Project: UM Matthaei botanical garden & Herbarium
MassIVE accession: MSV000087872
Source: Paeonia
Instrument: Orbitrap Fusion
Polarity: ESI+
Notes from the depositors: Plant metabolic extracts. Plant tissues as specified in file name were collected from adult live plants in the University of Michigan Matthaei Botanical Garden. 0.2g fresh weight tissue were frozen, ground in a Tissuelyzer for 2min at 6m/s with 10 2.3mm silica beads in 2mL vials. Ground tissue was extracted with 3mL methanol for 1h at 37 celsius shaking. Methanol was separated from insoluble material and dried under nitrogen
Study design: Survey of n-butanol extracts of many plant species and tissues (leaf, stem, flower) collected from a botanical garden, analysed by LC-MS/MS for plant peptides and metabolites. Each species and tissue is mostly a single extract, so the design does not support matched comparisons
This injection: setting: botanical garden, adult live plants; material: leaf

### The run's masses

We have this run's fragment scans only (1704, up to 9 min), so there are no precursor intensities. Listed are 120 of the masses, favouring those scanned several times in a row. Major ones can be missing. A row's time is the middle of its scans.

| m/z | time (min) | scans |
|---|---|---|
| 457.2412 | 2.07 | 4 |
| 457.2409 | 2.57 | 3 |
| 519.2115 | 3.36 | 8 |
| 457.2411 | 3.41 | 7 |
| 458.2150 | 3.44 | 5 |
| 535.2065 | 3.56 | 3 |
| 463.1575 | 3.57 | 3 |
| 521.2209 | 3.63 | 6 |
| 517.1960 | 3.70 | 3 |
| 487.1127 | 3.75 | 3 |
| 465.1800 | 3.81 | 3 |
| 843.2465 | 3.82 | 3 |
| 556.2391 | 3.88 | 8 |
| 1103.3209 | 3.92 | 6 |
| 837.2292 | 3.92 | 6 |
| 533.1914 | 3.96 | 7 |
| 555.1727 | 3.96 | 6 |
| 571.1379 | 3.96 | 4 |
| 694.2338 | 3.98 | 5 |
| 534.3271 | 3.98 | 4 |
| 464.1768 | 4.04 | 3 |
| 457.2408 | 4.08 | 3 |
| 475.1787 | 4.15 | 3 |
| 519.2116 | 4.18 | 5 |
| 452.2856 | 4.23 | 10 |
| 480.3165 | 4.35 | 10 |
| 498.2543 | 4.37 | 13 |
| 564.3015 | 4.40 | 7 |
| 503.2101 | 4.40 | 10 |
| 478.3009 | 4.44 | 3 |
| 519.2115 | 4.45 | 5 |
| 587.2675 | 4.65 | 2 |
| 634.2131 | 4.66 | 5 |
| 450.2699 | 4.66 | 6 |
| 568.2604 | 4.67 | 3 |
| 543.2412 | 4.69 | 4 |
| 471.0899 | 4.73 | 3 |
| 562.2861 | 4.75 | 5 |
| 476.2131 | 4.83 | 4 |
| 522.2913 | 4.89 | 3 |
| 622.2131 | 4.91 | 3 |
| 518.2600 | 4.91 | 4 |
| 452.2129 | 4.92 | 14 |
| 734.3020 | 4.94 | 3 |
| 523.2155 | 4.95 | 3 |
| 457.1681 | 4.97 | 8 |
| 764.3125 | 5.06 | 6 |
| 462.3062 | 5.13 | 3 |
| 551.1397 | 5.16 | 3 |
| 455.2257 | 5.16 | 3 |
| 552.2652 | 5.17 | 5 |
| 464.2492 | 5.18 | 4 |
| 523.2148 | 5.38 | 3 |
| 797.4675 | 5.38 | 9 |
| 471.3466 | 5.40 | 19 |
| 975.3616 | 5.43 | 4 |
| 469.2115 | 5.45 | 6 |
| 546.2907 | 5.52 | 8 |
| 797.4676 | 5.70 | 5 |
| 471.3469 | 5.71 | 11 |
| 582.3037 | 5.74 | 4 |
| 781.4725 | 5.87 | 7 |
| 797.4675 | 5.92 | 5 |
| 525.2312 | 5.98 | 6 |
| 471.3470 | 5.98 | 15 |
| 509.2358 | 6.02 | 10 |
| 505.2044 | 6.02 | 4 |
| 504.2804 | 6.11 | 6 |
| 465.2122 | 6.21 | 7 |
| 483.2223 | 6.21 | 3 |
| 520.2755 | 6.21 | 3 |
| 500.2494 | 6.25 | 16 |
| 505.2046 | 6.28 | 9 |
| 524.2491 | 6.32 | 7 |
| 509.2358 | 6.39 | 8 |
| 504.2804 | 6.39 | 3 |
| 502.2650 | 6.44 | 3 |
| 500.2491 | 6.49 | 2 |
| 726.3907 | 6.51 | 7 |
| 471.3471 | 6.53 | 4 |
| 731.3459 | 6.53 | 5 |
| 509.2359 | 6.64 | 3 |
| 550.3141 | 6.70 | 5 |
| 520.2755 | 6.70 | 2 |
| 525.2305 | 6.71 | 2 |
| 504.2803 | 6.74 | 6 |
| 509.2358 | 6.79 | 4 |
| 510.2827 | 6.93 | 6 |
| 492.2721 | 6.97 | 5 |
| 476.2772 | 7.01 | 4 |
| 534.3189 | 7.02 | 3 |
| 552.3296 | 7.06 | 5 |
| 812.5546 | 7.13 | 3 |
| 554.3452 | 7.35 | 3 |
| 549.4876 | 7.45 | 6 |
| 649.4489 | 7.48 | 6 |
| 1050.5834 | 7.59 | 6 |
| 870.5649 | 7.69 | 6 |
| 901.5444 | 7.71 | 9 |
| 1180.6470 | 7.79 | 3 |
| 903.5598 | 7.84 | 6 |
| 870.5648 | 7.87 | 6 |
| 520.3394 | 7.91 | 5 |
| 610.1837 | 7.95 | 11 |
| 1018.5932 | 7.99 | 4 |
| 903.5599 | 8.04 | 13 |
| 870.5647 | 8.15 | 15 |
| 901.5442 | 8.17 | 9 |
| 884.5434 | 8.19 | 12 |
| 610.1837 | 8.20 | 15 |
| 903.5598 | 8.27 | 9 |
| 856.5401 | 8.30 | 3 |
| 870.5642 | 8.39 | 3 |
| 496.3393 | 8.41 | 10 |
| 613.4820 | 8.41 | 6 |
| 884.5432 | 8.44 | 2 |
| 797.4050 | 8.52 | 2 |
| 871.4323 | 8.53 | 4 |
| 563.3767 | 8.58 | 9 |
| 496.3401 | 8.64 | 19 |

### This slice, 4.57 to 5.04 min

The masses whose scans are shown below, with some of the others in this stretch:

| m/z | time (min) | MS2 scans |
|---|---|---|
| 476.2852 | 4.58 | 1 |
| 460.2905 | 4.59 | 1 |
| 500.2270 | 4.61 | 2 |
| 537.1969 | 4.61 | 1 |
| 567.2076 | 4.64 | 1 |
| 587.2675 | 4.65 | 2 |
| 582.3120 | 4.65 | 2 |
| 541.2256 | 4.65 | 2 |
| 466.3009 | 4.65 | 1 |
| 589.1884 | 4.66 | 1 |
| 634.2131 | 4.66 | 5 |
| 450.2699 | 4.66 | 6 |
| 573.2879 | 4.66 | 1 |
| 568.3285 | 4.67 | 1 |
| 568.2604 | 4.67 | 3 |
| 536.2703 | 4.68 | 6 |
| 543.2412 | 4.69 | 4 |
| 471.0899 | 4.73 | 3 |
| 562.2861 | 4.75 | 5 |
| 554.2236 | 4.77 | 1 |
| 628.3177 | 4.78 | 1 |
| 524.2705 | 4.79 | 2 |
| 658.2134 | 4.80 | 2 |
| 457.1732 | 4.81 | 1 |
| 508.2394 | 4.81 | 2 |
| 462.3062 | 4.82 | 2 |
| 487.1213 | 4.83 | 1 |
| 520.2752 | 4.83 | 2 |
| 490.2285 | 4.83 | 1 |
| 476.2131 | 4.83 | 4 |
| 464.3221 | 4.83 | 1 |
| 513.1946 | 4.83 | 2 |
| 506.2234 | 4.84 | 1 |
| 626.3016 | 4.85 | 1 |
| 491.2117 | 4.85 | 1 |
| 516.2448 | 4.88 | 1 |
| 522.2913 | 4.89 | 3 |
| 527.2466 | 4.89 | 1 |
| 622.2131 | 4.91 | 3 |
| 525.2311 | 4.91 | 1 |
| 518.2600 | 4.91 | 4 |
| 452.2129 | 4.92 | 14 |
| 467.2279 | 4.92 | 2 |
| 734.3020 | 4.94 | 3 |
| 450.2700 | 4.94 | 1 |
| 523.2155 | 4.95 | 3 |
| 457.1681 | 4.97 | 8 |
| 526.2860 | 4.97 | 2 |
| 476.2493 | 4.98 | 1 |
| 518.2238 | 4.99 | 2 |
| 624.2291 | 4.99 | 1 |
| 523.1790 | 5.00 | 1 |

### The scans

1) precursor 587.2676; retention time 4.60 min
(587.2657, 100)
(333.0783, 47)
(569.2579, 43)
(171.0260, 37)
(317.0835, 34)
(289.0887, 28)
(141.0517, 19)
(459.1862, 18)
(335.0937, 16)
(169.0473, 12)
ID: Peaks explained: 569.2579 C26H42NaO12+, 171.0260 C5H8NaO5+. Best ion formula, uncertain: C26H44NaO13+.

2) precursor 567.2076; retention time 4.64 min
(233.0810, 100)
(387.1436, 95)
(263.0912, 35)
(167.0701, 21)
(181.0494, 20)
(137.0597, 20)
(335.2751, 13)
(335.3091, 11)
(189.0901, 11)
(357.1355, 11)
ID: Assigned product ions: 387.1436 C21H23O7+, 263.0912 C14H15O5+, 233.0810 C13H13O4+, 181.0494 C9H9O4+, 167.0701 C9H11O3+, 137.0597 C8H9O2+. Likely formula C27H34O13 ([M+H]+, ion C27H35O13+). Class: Lignan glycosides.
Structure candidates for C27H34O13 [M+H]+, most likely first: Fraxiresinol 1-O-glucoside, COc1cc(C2OCC3(OC4OC(CO)C(O)C(O)C4O)C(c4cc(OC)c(O)c(OC)c4)OCC23)ccc1O, p=19% | COc1cc(CC2C(=O)OCC2C(O)c2cc(OC)c(OC3OC(CO)C(O)C(O)C3O)c(OC)c2)ccc1O, p=3% | other, p=78%

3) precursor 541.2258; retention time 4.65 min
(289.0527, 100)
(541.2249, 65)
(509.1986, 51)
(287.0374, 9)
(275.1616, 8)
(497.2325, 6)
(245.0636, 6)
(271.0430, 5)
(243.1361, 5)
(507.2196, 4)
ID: Fragments: 509.1986 C23H34NaO11+, 289.0527 C9H14NaO9+, 287.0374 C9H12NaO9+. Best ion formula, uncertain: C24H38NaO12+.

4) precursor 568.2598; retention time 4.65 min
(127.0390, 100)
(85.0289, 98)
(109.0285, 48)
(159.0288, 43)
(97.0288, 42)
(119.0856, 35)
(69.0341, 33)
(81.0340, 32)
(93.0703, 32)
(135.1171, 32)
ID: Fragments: 127.0390 C6H7O3+, 85.0289 C4H5O2+. Likely formula C24H38O14 ([M+NH4]+, ion C24H42NO14+).

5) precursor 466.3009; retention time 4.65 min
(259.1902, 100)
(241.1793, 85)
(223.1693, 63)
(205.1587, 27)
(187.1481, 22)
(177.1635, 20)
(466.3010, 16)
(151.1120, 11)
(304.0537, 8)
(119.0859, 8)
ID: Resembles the [M+NH4]+ spectrum of 13-oxo-7-[3,4,5-trihydroxy-6-(methoxymethyl)oxan-2-yl]oxytetradecanoic acid (COCC1OC(OC(CCCCCC(C)=O)CCCCCC(=O)O)C(O)C(O)C1O, m/z 452.2854); the precursor differs by +CH2. That gives C22H40O9 ([M+NH4]+). The scaffold is a hypothesis.

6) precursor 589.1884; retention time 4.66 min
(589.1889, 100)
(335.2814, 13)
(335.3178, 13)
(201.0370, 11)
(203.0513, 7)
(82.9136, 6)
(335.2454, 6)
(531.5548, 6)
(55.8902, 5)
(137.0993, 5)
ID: Appears at about the same time as scan 2, and together they fit one molecule, C27H34O13, as [M+H]+ there and [M+Na]+ here. Without that clue: Best ion formula, uncertain: C24H38KO14+. Another ion of the same compound would help confirm this.

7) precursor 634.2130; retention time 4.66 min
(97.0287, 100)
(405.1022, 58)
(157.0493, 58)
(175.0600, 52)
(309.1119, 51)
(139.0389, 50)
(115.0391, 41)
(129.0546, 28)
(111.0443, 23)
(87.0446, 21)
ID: Assigned ions: 405.1022 C16H21O12+, 97.0287 C5H5O2+. Likely formula C30H32O14 ([M+NH4]+, ion C30H36NO14+).

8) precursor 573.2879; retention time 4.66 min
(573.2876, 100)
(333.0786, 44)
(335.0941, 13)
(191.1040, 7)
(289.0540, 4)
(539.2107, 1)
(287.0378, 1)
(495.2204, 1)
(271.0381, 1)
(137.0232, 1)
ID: Assigned ions: 333.0786 C11H18NaO10+, 191.1040 C10H16NaO2+. Likely formula C26H46O12 ([M+Na]+, ion C26H46NaO12+).

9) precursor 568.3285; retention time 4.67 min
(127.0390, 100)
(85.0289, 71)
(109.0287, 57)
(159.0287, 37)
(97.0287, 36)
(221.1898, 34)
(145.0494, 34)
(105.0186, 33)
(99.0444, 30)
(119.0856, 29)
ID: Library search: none. Formula candidates: C30H50NO7S+, score 0.25. Small ions: 159.0287 C6H7O5+, 127.0390 C6H7O3+, 109.0287 C6H5O2+, 97.0287 C5H5O2+, 85.0289 C4H5O2+.

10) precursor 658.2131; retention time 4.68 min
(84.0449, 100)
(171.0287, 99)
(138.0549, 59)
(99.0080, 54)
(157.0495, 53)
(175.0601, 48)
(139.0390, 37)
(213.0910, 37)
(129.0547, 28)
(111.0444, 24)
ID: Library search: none. Formula candidates: C32H36NO14+, score 0.53. Assuming C32H36NO14+: peaks explained: 171.0287 C7H7O5+, 157.0495 C7H9O4+, 99.0080 C4H3O3+.

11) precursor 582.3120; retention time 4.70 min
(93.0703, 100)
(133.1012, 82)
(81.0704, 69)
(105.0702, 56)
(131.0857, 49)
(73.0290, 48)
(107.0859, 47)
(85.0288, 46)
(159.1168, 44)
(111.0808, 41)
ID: Assigned ions: 133.1012 C10H13+, 131.0857 C10H11+, 105.0702 C8H9+, 93.0703 C7H9+, 81.0704 C6H9+, 73.0290 C3H5O2+. Best ion formula, uncertain: C26H48NO13+.

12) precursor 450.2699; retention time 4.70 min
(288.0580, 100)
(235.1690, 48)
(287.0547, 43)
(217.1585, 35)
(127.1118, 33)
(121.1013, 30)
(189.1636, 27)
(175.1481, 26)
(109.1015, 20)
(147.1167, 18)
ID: Likely formula C21H36O9 ([M+NH4]+, ion C21H40NO9+). A better scan would help confirm this.

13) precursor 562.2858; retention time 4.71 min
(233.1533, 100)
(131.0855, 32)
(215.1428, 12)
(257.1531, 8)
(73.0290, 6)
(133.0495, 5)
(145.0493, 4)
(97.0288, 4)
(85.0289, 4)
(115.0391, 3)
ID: Assigned product ions: 233.1533 C15H21O2+, 215.1428 C15H19O+, 131.0855 C10H11+. Likely formula C26H40O12 ([M+NH4]+, ion C26H44NO12+).

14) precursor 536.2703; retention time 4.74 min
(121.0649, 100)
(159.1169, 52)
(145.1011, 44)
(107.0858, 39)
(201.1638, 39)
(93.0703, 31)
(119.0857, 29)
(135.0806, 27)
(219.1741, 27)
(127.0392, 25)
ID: Fragment formulas: 159.1169 C12H15+, 145.1011 C11H13+, 121.0649 C8H9O+. Likely formula C24H38O12 ([M+NH4]+, ion C24H42NO12+).

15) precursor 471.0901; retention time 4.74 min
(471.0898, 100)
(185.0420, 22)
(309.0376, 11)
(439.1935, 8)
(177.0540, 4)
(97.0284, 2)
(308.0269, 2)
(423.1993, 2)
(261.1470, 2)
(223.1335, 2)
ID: Assigned ions: 309.0376 C15H10NaO6+, 185.0420 C6H10NaO5+, 177.0540 C10H9O3+, 97.0284 C5H5O2+. Likely formula C21H20O11 ([M+Na]+, ion C21H20NaO11+).

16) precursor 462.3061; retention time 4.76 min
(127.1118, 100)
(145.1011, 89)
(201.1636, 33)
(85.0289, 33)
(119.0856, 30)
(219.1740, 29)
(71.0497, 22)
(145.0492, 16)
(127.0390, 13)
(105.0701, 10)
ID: Peaks explained: 219.1740 C15H23O+, 201.1636 C15H21+, 145.1011 C11H13+, 127.1118 C8H15O+, 119.0856 C9H11+, 85.0289 C4H5O2+. Likely formula C23H40O8 ([M+NH4]+, ion C23H44NO8+).

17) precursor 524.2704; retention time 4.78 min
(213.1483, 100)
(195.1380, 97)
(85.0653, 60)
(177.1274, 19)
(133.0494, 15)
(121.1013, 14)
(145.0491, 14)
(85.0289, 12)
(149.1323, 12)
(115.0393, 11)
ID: Assigned product ions: 213.1483 C12H21O3+, 195.1380 C12H19O2+. Likely formula C23H38O12 ([M+NH4]+, ion C23H42NO12+).

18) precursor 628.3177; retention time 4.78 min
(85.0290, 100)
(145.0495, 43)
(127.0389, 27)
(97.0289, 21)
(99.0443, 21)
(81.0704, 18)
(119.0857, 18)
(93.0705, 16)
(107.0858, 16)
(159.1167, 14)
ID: Fragment formulas: 145.0495 C6H9O4+, 127.0389 C6H7O3+, 97.0289 C5H5O2+, 85.0290 C4H5O2+. Likely formula C27H46O15 ([M+NH4]+, ion C27H50NO15+).
Structure candidates for C27H46O15 [M+NH4]+, most likely first: OCC1OC(OCC2OC(OC3CC(O)C4CCC(C5CCC(O)C(O)C5)OC4C3)C(O)C(O)C2O)C(O)C(O)C1O, p=14% | OCC1OC(OC2C(OC3CC4CCC(O)CC4OC3C3CCC(O)C(O)C3)OC(CO)C(O)C2O)C(O)C(O)C1O, p=8% | COC1CC(C2OC3CC(O)CC(O)C3CC2OC2OC(CO)C(O)C(O)C2OC2OCC(O)C(O)C2O)CCC1O, p=7% | OCC1OC(OCC2OC(OC3CC4C(O)CC(O)CC4OC3C3CCC(O)CC3)C(O)C(O)C2O)C(O)C(O)C1O, p=6% | OCC1OC(OC2CC(O)CC3OC(C4CCC(O)CC4)C(OC4OC(CO)C(O)C(O)C4O)CC23)C(O)C(O)C1O, p=6% | other, p=59%

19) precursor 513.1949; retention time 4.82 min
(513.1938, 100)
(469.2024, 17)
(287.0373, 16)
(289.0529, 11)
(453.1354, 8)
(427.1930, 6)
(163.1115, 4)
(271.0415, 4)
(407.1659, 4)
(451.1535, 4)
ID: Likely formula C22H34O12 ([M+Na]+, ion C22H34NaO12+). A better scan would help confirm this.

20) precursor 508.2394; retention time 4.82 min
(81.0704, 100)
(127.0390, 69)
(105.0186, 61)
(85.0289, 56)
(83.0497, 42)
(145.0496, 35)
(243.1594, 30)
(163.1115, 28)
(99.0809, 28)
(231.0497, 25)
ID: Elutes with scan 19, and the two masses fit one molecule, C22H34O12, as [M+Na]+ there and [M+NH4]+ here. That would make the ion C22H38NO12+.

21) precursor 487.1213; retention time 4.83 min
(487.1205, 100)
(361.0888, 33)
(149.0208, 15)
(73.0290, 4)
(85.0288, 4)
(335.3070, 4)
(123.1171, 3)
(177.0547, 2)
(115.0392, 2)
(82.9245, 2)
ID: Assigned ions: 361.0888 C16H18NaO8+, 149.0208 C6H6NaO3+. [M+Na]+ of C22H24O11; a weak lead is COc1cc(C=CC(=O)OCC2OC(Oc3c(C)occc3=O)C(O)C(O)C2O)ccc1O or something close to it. Class: Cinnamic acids and derivatives.

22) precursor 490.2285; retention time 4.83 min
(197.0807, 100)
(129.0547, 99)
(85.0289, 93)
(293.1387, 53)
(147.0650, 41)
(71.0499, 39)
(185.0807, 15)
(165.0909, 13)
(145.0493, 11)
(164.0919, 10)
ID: Fragments: 197.0807 C10H13O4+, 129.0547 C6H9O3+. Likely formula C22H32O11 ([M+NH4]+, ion C22H36NO11+).

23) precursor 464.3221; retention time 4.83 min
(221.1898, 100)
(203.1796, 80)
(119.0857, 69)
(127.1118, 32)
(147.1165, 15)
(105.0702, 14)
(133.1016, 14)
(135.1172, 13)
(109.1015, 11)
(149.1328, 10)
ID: Peaks explained: 221.1898 C15H25O+, 203.1796 C15H23+, 119.0857 C9H11+. Likely formula C23H42O8 ([M+NH4]+, ion C23H46NO8+).

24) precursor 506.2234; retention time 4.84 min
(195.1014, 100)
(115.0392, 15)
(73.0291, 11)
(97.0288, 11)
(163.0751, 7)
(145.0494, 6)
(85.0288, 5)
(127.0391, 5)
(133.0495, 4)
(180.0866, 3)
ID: Assigned ions: 195.1014 C11H15O3+, 163.0751 C10H11O2+, 145.0494 C6H9O4+, 115.0392 C5H7O3+, 97.0288 C5H5O2+, 73.0291 C3H5O2+. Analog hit: Gaultherin | COC(=O)c1ccccc1OC1OC(COC2OCC(O)C(O)C2O)C(O)C(O)C1O | [M+NH4]+ | delta +42.0470 | +C3H6. Ion C22H36NO12+, neutral C22H32O12. The scaffold is a hypothesis.

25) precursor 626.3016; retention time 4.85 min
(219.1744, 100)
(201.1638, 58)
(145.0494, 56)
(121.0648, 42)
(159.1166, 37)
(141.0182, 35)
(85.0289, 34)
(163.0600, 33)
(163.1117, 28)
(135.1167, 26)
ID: Assigned ions: 219.1744 C15H23O+, 201.1638 C15H21+, 145.0494 C6H9O4+, 121.0648 C8H9O+. Best ion formula, uncertain: C27H48NO15+.

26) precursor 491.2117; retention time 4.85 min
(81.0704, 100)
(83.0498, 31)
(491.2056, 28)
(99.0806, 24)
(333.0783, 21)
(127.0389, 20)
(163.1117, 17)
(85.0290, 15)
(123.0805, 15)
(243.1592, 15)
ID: Comes out with scan 19, and the two masses fit one molecule, C22H34O12, as [M+Na]+ there and [M+H]+ here. The ion is then C22H35O12+.

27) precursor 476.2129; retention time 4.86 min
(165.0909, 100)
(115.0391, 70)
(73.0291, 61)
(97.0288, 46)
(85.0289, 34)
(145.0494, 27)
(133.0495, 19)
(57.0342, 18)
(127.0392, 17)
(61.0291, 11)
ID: Assigned product ions: 165.0909 C10H13O2+, 115.0391 C5H7O3+. Likely formula C21H30O11 ([M+NH4]+, ion C21H34NO11+). Class: Organooxygen compounds.
Structure candidates for C21H30O11 [M+NH4]+, most likely first: Gein, C=CCc1ccc(OC2OC(COC3OCC(O)C(O)C3O)C(O)C(O)C2O)c(OC)c1, p=44% | other, p=56%

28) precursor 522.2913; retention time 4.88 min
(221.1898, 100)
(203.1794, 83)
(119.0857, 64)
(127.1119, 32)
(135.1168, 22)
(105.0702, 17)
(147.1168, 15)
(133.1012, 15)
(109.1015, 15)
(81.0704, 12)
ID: Assigned ions: 221.1898 C15H25O+, 203.1794 C15H23+, 127.1119 C8H15O+, 119.0857 C9H11+. Likely formula C24H40O11 ([M+NH4]+, ion C24H44NO11+).

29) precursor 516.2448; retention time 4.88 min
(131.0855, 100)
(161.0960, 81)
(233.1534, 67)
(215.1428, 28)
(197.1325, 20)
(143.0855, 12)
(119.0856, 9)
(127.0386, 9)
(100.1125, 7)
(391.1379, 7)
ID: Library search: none. Formula candidates: C24H38NO11+, score 0.28. Small ions: 161.0960 C11H13O+, 143.0855 C11H11+, 131.0855 C10H11+, 127.0386 C6H7O3+, 119.0856 C9H11+.

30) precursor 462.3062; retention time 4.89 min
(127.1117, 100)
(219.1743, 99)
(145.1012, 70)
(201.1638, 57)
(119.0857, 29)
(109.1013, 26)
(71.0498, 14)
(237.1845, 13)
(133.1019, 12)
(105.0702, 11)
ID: Peaks explained: 219.1743 C15H23O+, 127.1117 C8H15O+. Likely formula C23H40O8 ([M+NH4]+, ion C23H44NO8+).

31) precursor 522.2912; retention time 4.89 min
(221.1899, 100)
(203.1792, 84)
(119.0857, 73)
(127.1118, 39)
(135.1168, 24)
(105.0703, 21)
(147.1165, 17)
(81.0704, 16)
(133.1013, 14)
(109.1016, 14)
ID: Assigned product ions: 221.1899 C15H25O+, 203.1792 C15H23+, 135.1168 C10H15+, 127.1118 C8H15O+, 119.0857 C9H11+, 105.0703 C8H9+. Likely formula C24H40O11 ([M+NH4]+, ion C24H44NO11+).

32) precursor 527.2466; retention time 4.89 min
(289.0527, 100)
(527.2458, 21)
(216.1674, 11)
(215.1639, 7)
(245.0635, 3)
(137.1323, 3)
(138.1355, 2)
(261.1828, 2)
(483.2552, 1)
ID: Appears at about the same time as scan 28, and the two masses fit one molecule, C24H40O11, as [M+NH4]+ there and [M+Na]+ here. The ion is then C24H40NaO11+.

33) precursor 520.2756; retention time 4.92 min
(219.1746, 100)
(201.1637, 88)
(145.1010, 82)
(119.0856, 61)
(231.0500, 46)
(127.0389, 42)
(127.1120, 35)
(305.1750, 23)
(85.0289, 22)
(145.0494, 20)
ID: Fragment formulas: 219.1746 C15H23O+, 201.1637 C15H21+. Likely formula C24H38O11 ([M+NH4]+, ion C24H42NO11+).

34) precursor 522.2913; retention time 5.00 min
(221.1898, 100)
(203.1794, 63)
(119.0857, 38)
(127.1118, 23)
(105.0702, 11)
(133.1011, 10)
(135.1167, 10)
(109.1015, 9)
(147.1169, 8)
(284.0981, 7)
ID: Likely formula C24H40O11 ([M+NH4]+, ion C24H44NO11+).

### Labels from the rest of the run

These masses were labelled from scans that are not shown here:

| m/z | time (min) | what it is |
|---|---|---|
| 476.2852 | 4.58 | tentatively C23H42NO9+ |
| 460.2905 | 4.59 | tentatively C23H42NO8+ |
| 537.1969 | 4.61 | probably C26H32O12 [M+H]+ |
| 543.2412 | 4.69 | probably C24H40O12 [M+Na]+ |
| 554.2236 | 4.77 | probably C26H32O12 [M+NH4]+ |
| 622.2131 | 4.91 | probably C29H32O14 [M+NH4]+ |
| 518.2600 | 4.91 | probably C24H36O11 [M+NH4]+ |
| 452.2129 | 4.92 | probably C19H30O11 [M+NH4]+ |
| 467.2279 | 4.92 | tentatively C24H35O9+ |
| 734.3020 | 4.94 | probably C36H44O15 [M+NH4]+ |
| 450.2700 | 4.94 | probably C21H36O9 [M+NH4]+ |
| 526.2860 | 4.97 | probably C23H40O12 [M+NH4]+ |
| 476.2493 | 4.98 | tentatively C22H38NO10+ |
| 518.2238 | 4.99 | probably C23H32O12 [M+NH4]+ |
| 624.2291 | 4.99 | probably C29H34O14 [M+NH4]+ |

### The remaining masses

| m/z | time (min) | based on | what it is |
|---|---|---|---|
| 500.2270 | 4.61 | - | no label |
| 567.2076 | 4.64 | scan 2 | probably C27H34O13 [M+H]+ |
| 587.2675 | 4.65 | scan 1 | tentatively C26H44NaO13+ |
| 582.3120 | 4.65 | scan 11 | tentatively C26H48NO13+ |
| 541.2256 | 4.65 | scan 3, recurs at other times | tentatively C24H38NaO12+ (perhaps background, or a peak's tail) |
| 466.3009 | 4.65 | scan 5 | probably C22H40O9 [M+NH4]+ |
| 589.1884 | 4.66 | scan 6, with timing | tentatively C24H38KO14+, though it may just be [M+Na]+ of the molecule that gives 567.2076 (C27H34O13) |
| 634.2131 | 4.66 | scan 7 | probably C30H32O14 [M+NH4]+ |
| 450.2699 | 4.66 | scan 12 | probably C21H36O9 [M+NH4]+ |
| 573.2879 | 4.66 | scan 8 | probably C26H46O12 [M+Na]+ |
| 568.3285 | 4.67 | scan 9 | no label |
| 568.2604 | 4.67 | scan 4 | probably C24H38O14 [M+NH4]+ |
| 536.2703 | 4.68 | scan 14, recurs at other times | probably C24H38O12 [M+NH4]+ (perhaps background, or a peak's tail) |
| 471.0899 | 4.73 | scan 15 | probably C21H20O11 [M+Na]+ |
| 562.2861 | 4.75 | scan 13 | probably C26H40O12 [M+NH4]+ |
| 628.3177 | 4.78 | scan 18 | probably C27H46O15 [M+NH4]+ |
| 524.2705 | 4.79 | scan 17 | probably C23H38O12 [M+NH4]+ |
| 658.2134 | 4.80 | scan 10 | no label |
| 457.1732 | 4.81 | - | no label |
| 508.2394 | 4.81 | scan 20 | probably C22H34O12 [M+NH4]+ |
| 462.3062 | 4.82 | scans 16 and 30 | probably C23H40O8 [M+NH4]+ |
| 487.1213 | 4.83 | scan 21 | tentatively COc1cc(C=CC(=O)OCC2OC(Oc3c(C)occc3=O)C(O)C(O)C2O)ccc1O or an isomer, C22H24O11 [M+Na]+ |
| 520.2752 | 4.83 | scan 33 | probably C24H38O11 [M+NH4]+ |
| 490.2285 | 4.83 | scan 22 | probably C22H32O11 [M+NH4]+ |
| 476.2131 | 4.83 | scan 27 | probably C21H30O11 [M+NH4]+ |
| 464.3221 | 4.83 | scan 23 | probably C23H42O8 [M+NH4]+ |
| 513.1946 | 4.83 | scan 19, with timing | probably [M+Na]+ of the molecule that gives 508.2394 (C22H34O12) |
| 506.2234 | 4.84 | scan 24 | probably C22H32O12 [M+NH4]+ |
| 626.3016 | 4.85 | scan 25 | tentatively C27H48NO15+ |
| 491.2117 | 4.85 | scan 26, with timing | probably [M+H]+ of the molecule that gives 508.2394 (C22H34O12) |
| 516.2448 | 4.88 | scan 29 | no label |
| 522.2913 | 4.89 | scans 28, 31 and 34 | probably C24H40O11 [M+NH4]+ |
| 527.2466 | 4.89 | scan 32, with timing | probably [M+Na]+ of the molecule that gives 522.2913 (C24H40O11) |
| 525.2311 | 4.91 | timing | probably [M+Na]+ of the molecule that gives 520.2752 (C24H38O11) |
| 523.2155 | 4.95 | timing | probably [M+Na]+ of the molecule that gives 518.2600 (C24H36O11) |
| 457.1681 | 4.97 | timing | probably [M+Na]+ of the molecule that gives 452.2129 (C19H30O11) |
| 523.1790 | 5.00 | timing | probably [M+Na]+ of the molecule that gives 518.2238 (C23H32O12) |

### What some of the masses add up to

- At 4.81 min, 3 masses probably come from one molecule, C22H34O12: 508.2394 [M+NH4]+, 491.2117 [M+H]+ and 513.1946 [M+Na]+.
- At 4.83 min, 2 masses probably come from one molecule, C24H38O11: 520.2752 [M+NH4]+ and 525.2311 [M+Na]+.
- At 4.89 min, 2 masses probably come from one molecule, C24H40O11: 522.2913 [M+NH4]+ and 527.2466 [M+Na]+.
- At 4.91 min, 2 masses probably come from one molecule, C24H36O11: 518.2600 [M+NH4]+ and 523.2155 [M+Na]+.
- At 4.92 min, 2 masses probably come from one molecule, C19H30O11: 452.2129 [M+NH4]+ and 457.1681 [M+Na]+.
- At 4.99 min, 2 masses probably come from one molecule, C23H32O12: 518.2238 [M+NH4]+ and 523.1790 [M+Na]+.